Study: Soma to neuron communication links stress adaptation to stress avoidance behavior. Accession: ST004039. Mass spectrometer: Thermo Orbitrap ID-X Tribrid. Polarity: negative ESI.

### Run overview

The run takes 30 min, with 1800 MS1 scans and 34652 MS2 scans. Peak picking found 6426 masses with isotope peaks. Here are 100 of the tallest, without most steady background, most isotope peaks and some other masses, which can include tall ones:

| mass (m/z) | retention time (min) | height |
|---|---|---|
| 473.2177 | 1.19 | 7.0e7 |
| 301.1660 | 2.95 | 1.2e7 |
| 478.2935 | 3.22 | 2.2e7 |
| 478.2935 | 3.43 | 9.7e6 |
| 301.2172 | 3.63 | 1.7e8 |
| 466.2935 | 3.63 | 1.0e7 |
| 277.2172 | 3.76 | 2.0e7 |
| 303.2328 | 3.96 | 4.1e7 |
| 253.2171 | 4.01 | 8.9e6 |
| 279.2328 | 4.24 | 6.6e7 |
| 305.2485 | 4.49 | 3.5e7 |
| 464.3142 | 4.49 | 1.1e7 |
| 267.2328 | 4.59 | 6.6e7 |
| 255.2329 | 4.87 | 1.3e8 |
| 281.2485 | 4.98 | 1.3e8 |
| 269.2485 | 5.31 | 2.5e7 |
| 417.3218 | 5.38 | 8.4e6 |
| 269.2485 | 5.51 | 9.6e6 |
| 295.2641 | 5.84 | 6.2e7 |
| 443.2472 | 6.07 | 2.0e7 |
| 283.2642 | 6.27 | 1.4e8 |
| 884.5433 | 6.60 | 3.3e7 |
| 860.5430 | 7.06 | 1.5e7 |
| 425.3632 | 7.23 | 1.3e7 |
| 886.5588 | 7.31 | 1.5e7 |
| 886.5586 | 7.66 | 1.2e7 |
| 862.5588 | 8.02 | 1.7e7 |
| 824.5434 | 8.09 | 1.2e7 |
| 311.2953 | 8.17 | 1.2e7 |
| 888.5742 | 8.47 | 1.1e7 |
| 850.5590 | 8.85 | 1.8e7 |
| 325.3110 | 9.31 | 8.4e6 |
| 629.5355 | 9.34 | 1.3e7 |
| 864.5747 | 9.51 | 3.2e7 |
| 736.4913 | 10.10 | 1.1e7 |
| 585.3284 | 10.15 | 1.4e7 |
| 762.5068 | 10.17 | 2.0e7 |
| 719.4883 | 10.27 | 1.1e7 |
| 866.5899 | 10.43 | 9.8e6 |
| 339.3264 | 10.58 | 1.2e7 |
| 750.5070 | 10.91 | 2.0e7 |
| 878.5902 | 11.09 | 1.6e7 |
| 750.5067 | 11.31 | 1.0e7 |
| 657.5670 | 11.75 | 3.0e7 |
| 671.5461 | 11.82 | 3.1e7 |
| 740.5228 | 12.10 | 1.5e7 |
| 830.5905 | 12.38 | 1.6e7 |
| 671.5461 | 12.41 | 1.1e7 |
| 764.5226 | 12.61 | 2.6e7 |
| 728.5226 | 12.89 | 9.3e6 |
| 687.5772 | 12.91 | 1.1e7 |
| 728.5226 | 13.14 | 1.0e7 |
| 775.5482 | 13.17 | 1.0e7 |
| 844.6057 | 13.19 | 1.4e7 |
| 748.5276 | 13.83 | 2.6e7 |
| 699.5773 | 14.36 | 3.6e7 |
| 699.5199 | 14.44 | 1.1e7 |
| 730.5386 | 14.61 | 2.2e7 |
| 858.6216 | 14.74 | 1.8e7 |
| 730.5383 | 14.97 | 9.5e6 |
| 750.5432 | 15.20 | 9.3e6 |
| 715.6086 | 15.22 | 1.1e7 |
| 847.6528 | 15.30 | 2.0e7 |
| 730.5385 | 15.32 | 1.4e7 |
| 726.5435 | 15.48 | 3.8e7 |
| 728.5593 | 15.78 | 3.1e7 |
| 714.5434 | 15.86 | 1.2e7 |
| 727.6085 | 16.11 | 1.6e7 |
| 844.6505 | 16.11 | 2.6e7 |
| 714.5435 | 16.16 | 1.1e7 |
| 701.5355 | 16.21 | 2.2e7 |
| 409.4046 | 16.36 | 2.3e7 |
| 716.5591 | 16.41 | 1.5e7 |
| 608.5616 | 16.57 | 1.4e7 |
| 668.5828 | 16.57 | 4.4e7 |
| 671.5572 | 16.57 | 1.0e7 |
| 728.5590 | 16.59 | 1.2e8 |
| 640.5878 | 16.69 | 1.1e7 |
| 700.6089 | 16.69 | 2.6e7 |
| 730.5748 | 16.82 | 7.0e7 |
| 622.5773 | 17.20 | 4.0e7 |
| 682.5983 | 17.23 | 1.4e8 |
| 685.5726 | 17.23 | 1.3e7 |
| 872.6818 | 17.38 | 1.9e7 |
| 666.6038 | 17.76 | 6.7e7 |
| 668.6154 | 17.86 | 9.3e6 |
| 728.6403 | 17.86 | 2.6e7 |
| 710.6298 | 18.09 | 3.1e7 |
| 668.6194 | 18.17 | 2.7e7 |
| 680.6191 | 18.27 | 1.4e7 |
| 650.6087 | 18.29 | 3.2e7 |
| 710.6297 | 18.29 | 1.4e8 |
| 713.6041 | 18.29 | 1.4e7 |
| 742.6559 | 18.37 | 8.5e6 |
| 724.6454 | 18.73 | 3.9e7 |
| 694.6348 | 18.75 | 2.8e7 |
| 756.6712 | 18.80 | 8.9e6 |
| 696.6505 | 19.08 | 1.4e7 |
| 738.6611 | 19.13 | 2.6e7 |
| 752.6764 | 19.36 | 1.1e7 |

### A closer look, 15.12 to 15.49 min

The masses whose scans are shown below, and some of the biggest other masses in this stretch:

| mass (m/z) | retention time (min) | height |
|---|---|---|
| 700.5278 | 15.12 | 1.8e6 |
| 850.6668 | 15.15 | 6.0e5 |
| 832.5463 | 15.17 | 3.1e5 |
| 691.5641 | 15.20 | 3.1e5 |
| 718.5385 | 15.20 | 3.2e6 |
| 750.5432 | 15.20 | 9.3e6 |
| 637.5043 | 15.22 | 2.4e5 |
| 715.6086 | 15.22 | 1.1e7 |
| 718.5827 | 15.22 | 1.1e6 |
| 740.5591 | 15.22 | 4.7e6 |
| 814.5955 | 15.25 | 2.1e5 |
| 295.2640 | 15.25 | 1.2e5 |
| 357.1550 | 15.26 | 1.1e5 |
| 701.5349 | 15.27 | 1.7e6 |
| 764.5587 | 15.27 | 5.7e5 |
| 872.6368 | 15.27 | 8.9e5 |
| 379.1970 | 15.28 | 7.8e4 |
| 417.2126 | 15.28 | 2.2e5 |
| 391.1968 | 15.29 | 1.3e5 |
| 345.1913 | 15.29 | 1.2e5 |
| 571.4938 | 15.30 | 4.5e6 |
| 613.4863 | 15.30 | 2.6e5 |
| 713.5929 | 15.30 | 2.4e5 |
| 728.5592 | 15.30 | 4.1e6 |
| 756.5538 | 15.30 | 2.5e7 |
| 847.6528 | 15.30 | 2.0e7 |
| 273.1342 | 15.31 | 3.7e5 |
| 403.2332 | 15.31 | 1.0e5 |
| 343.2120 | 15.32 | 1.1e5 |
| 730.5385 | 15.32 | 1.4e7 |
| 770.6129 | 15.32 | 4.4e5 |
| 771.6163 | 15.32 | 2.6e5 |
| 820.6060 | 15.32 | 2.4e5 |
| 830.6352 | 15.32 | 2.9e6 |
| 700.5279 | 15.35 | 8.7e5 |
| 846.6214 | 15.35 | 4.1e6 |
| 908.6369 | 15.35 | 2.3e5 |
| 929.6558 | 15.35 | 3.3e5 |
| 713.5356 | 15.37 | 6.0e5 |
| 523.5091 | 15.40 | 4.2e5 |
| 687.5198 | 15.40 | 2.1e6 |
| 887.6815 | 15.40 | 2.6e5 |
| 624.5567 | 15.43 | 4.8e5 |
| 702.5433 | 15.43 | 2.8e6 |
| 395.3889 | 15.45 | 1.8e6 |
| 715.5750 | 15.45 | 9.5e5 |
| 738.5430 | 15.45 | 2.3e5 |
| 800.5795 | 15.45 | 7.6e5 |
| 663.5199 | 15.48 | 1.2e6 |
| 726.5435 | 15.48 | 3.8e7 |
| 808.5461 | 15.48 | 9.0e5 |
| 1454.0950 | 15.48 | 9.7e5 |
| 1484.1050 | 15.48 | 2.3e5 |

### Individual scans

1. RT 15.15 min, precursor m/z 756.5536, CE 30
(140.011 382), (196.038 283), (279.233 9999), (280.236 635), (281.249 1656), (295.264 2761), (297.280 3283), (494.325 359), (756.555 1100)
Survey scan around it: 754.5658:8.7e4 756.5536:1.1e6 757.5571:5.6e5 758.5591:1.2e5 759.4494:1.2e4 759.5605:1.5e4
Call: Fragments are those of a phosphatidylethanolamine. Mass fits PE 37:2, C42H80NO8P, as [M-H]-.
Assigned peaks: 279.233: C18H31O2-; 281.249: C18H33O2-; 295.264: C19H35O2-; 297.280: C19H37O2-; 756.555: C42H79NO8P- (precursor)

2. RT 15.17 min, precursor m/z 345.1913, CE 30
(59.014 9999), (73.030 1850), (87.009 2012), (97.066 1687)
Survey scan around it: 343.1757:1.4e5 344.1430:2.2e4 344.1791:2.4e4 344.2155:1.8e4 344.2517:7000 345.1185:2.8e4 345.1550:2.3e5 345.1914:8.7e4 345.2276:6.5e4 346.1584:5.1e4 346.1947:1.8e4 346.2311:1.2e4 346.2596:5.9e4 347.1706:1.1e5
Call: The ion is C17H29O7-.
Assigned peaks: 59.014: C2H3O2-; 73.030: C3H5O2-; 87.009: C3H3O3-; 97.066: C6H9O-

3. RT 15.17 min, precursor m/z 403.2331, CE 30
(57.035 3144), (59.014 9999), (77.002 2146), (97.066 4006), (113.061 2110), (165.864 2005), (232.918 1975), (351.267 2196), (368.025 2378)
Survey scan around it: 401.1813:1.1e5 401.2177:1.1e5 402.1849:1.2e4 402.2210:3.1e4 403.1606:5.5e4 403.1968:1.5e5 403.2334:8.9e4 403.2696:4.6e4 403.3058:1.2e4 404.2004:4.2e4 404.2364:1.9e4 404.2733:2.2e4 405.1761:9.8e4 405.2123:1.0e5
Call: The ion is C20H35O8-.
Assigned peaks: 57.035: C3H5O-; 59.014: C2H3O2-; 97.066: C6H9O-; 113.061: C6H9O2-

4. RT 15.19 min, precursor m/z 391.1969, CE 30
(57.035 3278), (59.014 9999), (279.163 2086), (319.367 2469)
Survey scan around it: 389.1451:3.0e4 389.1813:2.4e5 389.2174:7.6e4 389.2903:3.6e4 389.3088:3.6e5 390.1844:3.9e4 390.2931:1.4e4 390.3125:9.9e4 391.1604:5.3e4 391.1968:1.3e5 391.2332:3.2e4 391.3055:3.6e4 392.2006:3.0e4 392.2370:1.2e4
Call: Ion formula probably C18H31O9-. A better scan would help confirm this.
Assigned peaks: 57.035: C3H5O-; 59.014: C2H3O2-

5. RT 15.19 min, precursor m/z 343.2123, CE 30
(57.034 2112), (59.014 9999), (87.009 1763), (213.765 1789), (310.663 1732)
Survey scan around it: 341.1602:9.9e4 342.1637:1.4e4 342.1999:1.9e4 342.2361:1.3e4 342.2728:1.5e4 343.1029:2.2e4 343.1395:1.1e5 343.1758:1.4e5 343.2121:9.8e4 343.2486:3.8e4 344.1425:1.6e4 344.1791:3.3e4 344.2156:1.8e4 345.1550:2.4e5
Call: The ion is C18H31O6-.
Assigned peaks: 57.034: C3H5O-; 59.014: C2H3O2-; 87.009: C3H3O3-

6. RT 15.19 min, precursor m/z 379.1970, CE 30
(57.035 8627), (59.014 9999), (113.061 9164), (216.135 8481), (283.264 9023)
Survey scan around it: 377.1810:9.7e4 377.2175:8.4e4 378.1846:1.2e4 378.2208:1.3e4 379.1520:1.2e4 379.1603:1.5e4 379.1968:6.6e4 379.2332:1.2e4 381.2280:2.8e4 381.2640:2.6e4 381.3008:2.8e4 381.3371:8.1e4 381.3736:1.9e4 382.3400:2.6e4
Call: Ion formula probably C17H31O9-. This ion alone may not settle the call.
Assigned peaks: 57.035: C3H5O-; 59.014: C2H3O2-; 113.061: C6H9O2-

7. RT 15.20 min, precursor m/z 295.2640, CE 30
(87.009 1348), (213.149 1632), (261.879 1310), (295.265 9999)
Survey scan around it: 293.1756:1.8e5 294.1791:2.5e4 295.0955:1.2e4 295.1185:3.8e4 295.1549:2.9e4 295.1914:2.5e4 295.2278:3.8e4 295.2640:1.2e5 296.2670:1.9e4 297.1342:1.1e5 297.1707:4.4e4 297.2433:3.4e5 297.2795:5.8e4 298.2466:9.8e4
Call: Ion formula probably C19H35O2-. This ion alone may not settle the call. The spectrum may be mixed.

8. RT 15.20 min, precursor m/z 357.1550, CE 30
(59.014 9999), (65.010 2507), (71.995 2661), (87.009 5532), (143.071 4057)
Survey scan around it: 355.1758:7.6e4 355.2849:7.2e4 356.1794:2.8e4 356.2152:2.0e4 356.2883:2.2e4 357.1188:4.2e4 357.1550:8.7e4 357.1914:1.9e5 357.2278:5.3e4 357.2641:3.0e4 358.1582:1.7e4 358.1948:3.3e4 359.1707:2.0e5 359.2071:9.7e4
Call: Ion formula probably C17H25O8-. The spectrum may be mixed.
Assigned peaks: 59.014: C2H3O2-; 87.009: C3H3O3-; 143.071: C7H11O3-

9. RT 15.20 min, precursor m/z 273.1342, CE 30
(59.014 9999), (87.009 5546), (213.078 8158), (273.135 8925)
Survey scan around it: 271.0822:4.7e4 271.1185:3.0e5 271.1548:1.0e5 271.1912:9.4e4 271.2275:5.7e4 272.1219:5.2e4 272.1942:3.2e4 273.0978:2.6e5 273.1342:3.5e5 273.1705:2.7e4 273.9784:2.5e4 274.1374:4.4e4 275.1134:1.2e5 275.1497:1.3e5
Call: The ion is C13H21O6-.
Assigned peaks: 59.014: C2H3O2-; 87.009: C3H3O3- (C10H18O3 lost); 273.135: C13H21O6- (precursor)

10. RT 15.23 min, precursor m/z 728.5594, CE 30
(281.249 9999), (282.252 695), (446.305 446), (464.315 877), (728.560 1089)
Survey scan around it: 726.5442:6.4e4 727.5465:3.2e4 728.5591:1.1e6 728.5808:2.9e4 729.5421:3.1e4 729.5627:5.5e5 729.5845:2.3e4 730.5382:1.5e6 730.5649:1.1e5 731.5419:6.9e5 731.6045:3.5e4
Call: Ion C41H79NO7P-, likely [M-H]- of C41H80NO7P; structure open.
Assigned peaks: 281.249: C18H33O2-; 446.305: C23H45NO5P-; 464.315: C23H47NO6P-; 728.560: C41H79NO7P- (precursor)

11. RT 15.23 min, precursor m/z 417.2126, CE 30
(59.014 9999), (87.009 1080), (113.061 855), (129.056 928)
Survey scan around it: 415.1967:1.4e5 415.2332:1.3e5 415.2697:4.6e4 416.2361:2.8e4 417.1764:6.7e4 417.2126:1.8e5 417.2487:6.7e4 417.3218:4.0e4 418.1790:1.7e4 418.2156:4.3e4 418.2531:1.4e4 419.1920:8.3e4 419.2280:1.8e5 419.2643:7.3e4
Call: The ion is C20H33O9-.
Assigned peaks: 59.014: C2H3O2-; 87.009: C3H3O3-; 113.061: C6H9O2-; 129.056: C6H9O3-

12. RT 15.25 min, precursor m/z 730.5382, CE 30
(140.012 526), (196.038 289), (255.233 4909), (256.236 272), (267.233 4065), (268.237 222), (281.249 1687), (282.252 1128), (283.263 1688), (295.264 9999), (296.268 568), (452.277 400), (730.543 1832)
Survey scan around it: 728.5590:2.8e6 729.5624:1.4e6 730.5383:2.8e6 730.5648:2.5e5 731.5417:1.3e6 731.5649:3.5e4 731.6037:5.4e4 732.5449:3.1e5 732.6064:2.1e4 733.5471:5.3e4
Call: Lipid: PE 35:1 (C40H78NO8P, [M-H]-). Sum composition; the individual chains are not resolved.
Assigned peaks: 140.012: C2H7NO4P-; 255.233: C16H31O2-; 267.233: C17H31O2-; 281.249: C18H33O2-; 295.264: C19H35O2-; 452.277: C21H43NO7P-; 730.543: C40H77NO8P- (precursor)

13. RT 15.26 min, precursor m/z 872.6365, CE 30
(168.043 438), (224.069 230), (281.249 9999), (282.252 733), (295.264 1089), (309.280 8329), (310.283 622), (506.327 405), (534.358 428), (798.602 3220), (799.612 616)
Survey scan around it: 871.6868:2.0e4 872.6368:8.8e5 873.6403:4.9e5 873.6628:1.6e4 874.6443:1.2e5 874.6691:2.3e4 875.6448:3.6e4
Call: PC 18:1_20:1, C46H88NO8P, [M+CH3COO]-; phosphatidylcholine by its class-specific fragments.
Assigned peaks: 168.043: C4H11NO4P-; 281.249: C18H33O2-; 295.264: C19H35O2-; 309.280: C20H37O2-; 798.602: C45H85NO8P- (C3H6O2 lost)

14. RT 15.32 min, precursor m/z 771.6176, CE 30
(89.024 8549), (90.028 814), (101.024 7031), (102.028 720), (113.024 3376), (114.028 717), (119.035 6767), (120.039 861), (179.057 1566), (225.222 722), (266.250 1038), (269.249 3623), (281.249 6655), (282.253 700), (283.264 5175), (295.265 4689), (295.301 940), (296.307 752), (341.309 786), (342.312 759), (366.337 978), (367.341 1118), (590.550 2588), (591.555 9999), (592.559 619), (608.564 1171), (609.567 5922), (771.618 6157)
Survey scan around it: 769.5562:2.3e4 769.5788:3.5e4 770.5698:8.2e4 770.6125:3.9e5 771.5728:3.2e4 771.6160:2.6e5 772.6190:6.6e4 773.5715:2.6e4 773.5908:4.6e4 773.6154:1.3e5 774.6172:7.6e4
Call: Ion formula probably C44H84NO9-. The selected precursor is its M+1 isotope peak.

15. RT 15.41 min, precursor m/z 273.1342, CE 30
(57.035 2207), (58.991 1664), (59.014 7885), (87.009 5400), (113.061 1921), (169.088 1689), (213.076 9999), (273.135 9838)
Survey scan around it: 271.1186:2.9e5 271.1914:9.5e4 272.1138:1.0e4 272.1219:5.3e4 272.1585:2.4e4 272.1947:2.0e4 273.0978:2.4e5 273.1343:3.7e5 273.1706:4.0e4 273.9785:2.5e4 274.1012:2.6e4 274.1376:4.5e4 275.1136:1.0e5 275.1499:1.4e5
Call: The ion is C13H21O6-.
Assigned peaks: 57.035: C3H5O-; 59.014: C2H3O2-; 87.009: C3H3O3- (C10H18O3 lost); 113.061: C6H9O2- (C7H12O4 lost); 213.076: C10H13O5- (C3H8O lost); 273.135: C13H21O6- (precursor)

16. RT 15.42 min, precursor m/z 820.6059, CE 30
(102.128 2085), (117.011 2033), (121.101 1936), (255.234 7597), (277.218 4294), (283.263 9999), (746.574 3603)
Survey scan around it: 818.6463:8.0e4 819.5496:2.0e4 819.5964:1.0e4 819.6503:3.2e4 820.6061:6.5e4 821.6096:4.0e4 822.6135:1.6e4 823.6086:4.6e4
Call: Lipid: PC 16:0_18:0 (C42H84NO8P, [M+CH3COO]-).
Assigned peaks: 255.234: C16H31O2-; 277.218: C18H29O2-

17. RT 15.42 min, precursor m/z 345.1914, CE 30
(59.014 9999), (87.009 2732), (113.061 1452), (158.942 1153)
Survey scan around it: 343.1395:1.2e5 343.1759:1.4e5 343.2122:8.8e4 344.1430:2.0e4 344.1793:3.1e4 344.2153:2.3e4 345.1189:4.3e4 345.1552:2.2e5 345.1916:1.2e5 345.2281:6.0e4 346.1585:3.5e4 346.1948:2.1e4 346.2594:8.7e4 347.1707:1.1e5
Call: The ion is C17H29O7-.
Assigned peaks: 59.014: C2H3O2-; 87.009: C3H3O3-; 113.061: C6H9O2-

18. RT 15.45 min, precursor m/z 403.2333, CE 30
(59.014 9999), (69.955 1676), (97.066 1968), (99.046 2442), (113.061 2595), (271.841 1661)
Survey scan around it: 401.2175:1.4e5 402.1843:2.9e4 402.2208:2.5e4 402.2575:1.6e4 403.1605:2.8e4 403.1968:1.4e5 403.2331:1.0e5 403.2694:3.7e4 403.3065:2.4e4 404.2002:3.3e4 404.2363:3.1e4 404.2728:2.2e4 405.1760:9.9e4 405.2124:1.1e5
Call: The ion is C20H35O8-.
Assigned peaks: 59.014: C2H3O2-; 97.066: C6H9O-; 99.046: C5H7O2-; 113.061: C6H9O2-

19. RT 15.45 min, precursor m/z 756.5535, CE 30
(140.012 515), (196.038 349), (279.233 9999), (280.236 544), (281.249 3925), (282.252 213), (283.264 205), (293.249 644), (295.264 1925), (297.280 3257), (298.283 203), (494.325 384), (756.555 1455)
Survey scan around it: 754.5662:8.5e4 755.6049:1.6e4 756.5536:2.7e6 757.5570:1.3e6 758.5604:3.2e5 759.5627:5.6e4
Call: phosphatidylethanolamine; PE 37:2; C42H80NO8P; [M-H]-. Sum composition; the individual chains are not resolved.
Assigned peaks: 140.012: C2H7NO4P-; 279.233: C18H31O2-; 281.249: C18H33O2-; 293.249: C19H33O2-; 295.264: C19H35O2-; 297.280: C19H37O2-; 756.555: C42H79NO8P- (precursor)

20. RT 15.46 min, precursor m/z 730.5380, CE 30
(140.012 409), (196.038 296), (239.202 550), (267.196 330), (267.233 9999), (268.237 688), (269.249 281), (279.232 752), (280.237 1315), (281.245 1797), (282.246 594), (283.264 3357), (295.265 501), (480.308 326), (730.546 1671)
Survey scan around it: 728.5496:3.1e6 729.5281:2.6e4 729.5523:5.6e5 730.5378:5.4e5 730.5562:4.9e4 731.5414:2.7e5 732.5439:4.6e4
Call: phosphatidylethanolamine; PE 17:1_18:0; C40H78NO8P; [M-H]-. Double-bond positions are not determined.
Assigned peaks: 140.012: C2H7NO4P-; 239.202: C15H27O2-; 267.233: C17H31O2-; 283.264: C18H35O2-; 295.265: C19H35O2-; 730.546: C40H77NO8P- (precursor)

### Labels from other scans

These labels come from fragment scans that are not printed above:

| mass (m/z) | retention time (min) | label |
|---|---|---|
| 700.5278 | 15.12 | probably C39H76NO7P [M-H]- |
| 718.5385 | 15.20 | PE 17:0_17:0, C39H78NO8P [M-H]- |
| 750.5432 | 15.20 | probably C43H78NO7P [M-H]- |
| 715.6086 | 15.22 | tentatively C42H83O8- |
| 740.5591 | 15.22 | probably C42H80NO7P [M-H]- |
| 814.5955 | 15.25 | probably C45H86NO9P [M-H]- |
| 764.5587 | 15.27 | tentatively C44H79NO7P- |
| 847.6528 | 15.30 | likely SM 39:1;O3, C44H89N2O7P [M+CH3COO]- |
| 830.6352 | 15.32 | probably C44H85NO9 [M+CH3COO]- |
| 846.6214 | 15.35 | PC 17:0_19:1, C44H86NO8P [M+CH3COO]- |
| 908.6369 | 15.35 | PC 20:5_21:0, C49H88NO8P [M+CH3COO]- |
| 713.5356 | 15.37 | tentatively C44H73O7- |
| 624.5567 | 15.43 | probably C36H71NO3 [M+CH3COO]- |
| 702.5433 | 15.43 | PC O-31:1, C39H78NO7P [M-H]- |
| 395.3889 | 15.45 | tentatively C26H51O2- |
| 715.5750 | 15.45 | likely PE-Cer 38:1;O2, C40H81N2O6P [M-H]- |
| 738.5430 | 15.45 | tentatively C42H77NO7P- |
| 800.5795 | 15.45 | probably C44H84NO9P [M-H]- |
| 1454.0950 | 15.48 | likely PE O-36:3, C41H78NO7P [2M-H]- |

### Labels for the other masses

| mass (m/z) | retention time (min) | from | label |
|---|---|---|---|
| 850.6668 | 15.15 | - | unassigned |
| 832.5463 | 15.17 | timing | probably [M-H+CH3COONa]- of the molecule that gives 750.5432 (C43H78NO7P) |
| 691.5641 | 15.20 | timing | probably [M+Cl]- of the molecule that gives 715.6086 (tentatively C40H80O6) |
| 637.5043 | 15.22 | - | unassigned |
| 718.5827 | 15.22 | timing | probably [M+NO3]- of the molecule that gives 715.6086 (tentatively C40H80O6) |
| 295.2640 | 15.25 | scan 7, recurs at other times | tentatively C19H35O2- (the spectrum may be mixed) (perhaps background, or a peak's tail) |
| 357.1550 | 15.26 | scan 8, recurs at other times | tentatively C17H25O8- (the spectrum may be mixed) (perhaps background, or a peak's tail) |
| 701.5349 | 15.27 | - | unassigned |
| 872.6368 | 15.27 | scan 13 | PC 18:1_20:1, C46H88NO8P [M+CH3COO]- |
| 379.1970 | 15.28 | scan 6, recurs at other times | tentatively C17H31O9- (perhaps background, or a peak's tail) |
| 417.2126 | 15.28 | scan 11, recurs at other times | C20H33O9- (perhaps background, or a peak's tail) |
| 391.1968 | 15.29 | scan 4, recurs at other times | tentatively C18H31O9- (perhaps background, or a peak's tail) |
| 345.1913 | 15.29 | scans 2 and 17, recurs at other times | C17H29O7- (perhaps background, or a peak's tail) |
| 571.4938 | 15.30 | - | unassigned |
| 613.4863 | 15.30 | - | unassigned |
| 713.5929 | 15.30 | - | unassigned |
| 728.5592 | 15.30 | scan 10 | probably C41H80NO7P [M-H]- |
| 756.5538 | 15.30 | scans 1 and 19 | PE 37:2, C42H80NO8P [M-H]- |
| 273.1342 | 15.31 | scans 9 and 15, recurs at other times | C13H21O6- (perhaps background, or a peak's tail) |
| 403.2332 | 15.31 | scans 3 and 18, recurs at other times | C20H35O8- (perhaps background, or a peak's tail) |
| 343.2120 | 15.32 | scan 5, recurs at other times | C18H31O6- (perhaps background, or a peak's tail) |
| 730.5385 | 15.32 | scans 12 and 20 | PE 35:1, C40H78NO8P [M-H]- |
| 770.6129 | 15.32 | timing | probably [M-H]- of the molecule that gives 830.6352 (C44H85NO9) |
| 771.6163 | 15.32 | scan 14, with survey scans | probably an isotope peak of 770.6129 |
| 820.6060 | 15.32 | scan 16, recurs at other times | PC 16:0_18:0, C42H84NO8P [M+CH3COO]- (perhaps background, or a peak's tail) |
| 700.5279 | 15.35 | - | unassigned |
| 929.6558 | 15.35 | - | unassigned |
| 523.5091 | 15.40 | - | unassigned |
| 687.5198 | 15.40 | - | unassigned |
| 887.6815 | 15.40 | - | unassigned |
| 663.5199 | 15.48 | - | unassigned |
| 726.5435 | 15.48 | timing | probably [M-H]- of the molecule that gives 1454.0950 (likely PE O-36:3) |
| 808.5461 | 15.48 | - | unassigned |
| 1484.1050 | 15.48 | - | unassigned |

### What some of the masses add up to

- At 15.20 min, 2 masses probably come from one molecule, C43H78NO7P: 750.5432 [M-H]- and 832.5463 [M-H+CH3COONa]-.
- At 15.22 min, 3 masses probably come from one molecule, C40H80O6: 715.6086 [M+CH3COO]-, 691.5641 [M+Cl]- and 718.5827 [M+NO3]-.
- At 15.32 min, 2 masses probably come from one molecule, C44H85NO9: 830.6352 [M+CH3COO]- and 770.6129 [M-H]-.
- At 15.48 min, 2 masses probably come from one molecule, likely PE O-36:3 (C41H78NO7P): 1454.0950 [2M-H]- and 726.5435 [M-H]-.